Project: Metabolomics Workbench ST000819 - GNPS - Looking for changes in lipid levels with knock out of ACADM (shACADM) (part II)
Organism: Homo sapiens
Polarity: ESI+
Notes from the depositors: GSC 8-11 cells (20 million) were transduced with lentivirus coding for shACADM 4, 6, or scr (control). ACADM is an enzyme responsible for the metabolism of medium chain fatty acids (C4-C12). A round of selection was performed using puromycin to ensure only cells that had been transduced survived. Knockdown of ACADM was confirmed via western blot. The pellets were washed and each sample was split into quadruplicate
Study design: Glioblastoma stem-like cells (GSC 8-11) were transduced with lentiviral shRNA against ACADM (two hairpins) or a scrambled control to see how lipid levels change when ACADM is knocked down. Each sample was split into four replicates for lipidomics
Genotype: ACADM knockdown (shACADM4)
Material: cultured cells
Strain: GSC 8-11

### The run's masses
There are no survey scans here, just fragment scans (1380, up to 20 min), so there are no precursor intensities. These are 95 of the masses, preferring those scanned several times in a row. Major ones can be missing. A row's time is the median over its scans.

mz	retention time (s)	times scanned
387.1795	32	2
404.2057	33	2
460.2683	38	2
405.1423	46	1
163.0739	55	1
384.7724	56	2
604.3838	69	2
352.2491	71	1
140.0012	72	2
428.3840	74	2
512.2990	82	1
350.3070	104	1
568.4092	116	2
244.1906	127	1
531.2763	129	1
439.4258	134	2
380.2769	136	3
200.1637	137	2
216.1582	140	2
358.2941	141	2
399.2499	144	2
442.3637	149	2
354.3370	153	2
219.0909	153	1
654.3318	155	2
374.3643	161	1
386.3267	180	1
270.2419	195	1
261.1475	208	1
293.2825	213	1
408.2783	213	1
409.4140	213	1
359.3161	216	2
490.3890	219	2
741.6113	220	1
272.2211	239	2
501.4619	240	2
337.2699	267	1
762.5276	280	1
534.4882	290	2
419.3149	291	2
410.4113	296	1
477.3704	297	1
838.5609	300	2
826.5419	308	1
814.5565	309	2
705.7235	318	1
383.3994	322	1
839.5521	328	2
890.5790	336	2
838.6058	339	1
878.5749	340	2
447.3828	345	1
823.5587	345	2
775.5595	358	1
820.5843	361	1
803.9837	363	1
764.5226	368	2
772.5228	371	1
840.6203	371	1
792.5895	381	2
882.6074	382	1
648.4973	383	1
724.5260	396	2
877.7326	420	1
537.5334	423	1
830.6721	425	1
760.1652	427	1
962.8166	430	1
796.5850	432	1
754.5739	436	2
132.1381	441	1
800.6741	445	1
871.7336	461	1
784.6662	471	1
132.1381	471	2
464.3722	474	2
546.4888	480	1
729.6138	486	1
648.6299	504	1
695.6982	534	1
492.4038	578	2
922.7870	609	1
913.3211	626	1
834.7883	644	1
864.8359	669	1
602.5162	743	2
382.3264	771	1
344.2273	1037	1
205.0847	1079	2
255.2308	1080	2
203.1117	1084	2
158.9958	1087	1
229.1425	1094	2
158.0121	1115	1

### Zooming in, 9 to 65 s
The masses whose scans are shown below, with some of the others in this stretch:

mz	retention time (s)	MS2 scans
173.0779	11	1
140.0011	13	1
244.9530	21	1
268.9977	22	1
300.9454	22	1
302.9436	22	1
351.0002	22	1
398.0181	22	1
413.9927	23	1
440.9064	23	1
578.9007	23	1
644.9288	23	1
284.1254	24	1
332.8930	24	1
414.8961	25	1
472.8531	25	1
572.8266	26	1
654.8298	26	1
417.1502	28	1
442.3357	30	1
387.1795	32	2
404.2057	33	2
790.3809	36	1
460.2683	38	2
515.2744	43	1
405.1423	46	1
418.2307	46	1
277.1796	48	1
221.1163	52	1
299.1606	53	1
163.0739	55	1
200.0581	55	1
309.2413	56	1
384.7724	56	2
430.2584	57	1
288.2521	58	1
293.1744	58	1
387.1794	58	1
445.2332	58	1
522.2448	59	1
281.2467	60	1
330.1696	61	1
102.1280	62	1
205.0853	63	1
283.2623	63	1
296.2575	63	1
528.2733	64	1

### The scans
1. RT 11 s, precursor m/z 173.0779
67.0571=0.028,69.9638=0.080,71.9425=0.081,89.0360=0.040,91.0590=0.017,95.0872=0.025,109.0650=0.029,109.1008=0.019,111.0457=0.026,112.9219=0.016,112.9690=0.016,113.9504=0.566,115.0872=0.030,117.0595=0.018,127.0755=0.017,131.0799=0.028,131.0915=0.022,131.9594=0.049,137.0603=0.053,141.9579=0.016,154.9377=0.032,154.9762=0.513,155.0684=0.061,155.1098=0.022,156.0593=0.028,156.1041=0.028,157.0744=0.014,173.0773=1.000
Ion formula probably C6H14NaO4+. The call may need more than this one scan.

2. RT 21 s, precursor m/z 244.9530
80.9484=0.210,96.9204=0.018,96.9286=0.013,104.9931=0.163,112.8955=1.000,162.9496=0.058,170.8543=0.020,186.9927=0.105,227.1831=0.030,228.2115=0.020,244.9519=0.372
Reads as inorganic or metal-containing ion.

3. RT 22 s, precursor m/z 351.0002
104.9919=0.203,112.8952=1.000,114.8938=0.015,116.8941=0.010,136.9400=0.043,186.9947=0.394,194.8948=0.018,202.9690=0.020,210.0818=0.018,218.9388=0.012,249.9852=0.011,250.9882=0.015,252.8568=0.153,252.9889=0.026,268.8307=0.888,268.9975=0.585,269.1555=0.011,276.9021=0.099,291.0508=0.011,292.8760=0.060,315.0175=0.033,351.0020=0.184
Reads as inorganic or metal-containing ion.

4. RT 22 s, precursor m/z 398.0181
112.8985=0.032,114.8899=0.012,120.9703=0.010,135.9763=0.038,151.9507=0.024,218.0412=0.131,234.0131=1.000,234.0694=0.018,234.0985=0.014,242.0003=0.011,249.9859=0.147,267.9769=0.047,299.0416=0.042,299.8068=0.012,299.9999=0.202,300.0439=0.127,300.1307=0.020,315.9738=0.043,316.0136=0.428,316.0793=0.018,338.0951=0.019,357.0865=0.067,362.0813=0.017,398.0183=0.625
Tentative formulas, best first: C10H17NNaO10S2+, score 0.21.

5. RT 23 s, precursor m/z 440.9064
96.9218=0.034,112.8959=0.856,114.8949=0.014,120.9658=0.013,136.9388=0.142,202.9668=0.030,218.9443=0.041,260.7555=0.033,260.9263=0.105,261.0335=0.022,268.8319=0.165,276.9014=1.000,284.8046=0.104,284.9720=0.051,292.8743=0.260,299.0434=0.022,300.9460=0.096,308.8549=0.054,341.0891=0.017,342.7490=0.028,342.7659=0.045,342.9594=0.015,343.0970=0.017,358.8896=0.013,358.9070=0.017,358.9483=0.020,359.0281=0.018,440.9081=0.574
Reads as inorganic or metal-containing ion.

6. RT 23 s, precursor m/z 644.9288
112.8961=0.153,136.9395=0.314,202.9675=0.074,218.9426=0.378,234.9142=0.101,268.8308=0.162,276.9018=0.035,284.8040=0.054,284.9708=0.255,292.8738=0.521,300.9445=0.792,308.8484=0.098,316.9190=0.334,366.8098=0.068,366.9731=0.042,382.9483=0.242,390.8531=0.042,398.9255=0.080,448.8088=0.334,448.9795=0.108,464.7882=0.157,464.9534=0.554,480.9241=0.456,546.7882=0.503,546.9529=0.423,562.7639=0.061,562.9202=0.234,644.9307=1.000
Reads as inorganic or metal-containing ion.

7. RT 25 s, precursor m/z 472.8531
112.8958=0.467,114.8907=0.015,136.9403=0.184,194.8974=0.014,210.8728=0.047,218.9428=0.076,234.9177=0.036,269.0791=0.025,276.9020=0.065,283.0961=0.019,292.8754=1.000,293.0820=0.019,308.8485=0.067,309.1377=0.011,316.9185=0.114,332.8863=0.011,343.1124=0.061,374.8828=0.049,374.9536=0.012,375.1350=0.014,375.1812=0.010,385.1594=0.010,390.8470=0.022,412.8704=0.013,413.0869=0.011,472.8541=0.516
Reads as inorganic or metal-containing ion.

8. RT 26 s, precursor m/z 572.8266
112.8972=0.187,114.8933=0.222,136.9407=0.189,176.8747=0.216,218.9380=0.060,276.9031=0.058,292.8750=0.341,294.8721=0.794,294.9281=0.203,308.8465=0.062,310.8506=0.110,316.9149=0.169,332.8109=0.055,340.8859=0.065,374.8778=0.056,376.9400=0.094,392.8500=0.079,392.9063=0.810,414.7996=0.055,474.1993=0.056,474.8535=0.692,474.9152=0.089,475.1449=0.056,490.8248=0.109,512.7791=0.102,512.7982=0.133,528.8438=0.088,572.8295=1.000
Reads as inorganic or metal-containing ion.

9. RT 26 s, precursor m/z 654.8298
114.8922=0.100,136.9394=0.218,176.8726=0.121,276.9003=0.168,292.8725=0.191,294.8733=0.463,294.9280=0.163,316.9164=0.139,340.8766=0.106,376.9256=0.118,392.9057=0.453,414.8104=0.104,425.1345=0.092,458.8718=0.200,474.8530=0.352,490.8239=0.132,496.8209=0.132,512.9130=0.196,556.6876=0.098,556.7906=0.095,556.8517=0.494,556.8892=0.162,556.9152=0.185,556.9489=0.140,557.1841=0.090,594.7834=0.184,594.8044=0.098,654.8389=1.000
Reads as inorganic or metal-containing ion.

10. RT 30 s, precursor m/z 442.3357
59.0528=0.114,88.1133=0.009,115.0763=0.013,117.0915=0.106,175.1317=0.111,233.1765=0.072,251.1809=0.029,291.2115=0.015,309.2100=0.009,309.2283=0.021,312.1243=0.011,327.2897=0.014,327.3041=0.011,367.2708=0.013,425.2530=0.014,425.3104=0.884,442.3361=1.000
Likely PPG (7), CC(O)COC(C)COC(C)COC(C)COC(C)COC(C)COC(C)CO or a close isomer (C21H44O8, [M+NH4]+).
Chance of each structure for C21H44O8 [M+NH4]+:
- PPG (7), CC(O)COC(C)COC(C)COC(C)COC(C)COC(C)COC(C)CO 41%
- CC(O)COCC(C)OCC(C)OCC(C)OCC(C)OCC(C)OCC(C)O 7%
- OCCCOCCCOCCCOCCCOCCCOCCCOCCCO 6%
- something else 46%
Assigned peaks:
- 117.0915 C6H13O2+
- 425.3104 C21H45O8+ (NH3 lost)
- 442.3361 C21H48NO8+ (precursor)

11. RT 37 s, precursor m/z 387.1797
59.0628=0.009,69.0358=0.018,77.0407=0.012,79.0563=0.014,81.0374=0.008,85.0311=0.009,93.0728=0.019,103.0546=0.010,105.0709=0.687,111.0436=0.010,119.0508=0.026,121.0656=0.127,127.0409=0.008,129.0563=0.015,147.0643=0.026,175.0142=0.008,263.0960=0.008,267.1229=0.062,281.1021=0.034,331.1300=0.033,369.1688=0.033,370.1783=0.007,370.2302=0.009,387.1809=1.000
Ion formula probably C22H27O6+. This scan alone may not settle the call.

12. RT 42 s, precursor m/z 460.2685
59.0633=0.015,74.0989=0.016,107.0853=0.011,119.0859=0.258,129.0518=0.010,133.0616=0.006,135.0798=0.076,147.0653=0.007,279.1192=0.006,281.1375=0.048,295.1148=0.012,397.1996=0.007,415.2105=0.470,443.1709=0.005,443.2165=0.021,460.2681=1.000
Ion formula probably C26H38NO6+.
Assigned peaks:
- 119.0859 C9H11+
- 135.0798 C9H11O+
- 281.1375 C15H21O5+ (C11H17NO lost)
- 415.2105 C24H31O6+ (C2H7N lost)
- 460.2681 C26H38NO6+ (precursor)

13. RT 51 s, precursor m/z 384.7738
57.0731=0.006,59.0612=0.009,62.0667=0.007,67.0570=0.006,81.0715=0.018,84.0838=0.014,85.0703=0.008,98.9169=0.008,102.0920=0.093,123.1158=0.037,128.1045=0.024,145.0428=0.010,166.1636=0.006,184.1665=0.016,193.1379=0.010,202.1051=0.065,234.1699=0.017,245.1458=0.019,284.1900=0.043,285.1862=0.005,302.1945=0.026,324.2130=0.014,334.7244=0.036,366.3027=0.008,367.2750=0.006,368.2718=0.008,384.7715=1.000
Small ions: 102.0920 C5H12NO+, 59.0612 C2H7N2+.

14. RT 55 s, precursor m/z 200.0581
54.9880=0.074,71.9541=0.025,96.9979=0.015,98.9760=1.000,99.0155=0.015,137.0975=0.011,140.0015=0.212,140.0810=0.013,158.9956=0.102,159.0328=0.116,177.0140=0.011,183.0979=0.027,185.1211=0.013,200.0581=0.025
Probably not a sample metabolite as such: calcium adduct ion, CaC7H14NO3+.

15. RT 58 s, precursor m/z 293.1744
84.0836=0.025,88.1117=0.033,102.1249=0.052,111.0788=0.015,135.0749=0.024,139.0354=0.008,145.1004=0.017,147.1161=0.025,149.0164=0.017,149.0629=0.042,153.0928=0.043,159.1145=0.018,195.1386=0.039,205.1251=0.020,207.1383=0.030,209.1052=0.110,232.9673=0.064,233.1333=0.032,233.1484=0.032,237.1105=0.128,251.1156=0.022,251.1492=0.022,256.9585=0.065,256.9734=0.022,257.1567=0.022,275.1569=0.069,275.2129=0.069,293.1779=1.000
Neutral losses: C4H8 to 237.1105, C6H10O4 to 147.1161. Small ions: 147.1161 C11H15+, 145.1004 C11H13+, 88.1117 C5H14N+.

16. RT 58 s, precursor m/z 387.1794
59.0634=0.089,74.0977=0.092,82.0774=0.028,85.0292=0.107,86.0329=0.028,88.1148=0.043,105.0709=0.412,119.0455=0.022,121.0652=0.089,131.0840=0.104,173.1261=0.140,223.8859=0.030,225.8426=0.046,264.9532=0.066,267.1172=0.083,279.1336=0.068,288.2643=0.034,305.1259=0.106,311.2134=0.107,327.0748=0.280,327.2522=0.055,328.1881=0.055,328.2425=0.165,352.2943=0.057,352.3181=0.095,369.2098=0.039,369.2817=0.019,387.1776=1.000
Ion formula probably C22H27O6+.

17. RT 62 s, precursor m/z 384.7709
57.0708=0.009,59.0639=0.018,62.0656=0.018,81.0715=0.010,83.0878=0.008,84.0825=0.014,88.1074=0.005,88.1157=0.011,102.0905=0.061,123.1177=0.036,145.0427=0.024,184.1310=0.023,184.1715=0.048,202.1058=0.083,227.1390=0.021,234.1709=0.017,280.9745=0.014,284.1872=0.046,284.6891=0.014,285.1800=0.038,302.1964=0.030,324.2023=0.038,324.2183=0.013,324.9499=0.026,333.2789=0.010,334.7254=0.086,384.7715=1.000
Small ions: 123.1177 C9H15+, 57.0708 C4H9+.

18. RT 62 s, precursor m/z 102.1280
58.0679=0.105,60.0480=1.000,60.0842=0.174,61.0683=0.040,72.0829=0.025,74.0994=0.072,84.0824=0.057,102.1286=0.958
Ion formula probably C6H16N+.

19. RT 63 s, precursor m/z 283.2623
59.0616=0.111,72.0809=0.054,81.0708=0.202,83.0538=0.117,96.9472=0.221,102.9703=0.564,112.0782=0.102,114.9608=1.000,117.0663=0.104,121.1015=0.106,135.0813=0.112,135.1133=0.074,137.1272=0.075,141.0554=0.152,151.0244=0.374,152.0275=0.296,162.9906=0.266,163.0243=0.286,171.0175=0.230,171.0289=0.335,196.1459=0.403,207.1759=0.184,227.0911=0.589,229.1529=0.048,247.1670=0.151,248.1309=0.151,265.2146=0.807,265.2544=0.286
Ion formula probably C18H35O2+.

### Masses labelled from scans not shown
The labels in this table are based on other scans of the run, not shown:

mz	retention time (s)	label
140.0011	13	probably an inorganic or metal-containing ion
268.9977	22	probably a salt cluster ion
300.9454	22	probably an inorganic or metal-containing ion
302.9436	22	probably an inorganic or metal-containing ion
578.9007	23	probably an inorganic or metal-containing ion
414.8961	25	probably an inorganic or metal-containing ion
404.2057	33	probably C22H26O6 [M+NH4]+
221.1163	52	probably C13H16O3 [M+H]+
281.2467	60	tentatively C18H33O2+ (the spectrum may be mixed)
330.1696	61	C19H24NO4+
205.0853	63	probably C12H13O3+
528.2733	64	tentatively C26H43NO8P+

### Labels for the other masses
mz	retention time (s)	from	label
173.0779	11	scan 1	tentatively C6H14NaO4+
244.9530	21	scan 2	probably an inorganic or metal-containing ion
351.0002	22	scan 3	probably an inorganic or metal-containing ion
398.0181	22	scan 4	unknown
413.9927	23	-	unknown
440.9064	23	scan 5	probably an inorganic or metal-containing ion
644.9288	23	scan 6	probably an inorganic or metal-containing ion
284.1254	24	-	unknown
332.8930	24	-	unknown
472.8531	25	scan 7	probably an inorganic or metal-containing ion
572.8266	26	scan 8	probably an inorganic or metal-containing ion
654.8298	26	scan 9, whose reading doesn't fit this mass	unknown
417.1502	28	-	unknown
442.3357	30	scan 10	likely PPG (7) or an isomer, C21H44O8 [M+NH4]+, usually a lab contaminant
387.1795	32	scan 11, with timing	probably [M+H]+ of the molecule that gives 404.2057 (C22H26O6)
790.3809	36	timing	probably [2M+NH4]+ of the molecule that gives 404.2057 (C22H26O6)
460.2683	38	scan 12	tentatively C26H38NO6+
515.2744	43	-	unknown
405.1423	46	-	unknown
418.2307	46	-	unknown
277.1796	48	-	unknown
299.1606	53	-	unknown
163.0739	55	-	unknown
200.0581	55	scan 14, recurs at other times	probably a calcium adduct ion (perhaps background, or a peak's tail)
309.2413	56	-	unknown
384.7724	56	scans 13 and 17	unknown
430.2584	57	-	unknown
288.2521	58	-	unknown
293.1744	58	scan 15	unknown
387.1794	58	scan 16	tentatively C22H27O6+
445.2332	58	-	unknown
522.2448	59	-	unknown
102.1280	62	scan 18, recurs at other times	tentatively C6H16N+ (perhaps background, or a peak's tail)
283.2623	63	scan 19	tentatively C18H35O2+
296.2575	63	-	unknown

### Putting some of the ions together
- At 33 s, 3 masses probably come from one molecule, C22H26O6: 404.2057 [M+NH4]+, 387.1795 [M+H]+ and 790.3809 [2M+NH4]+.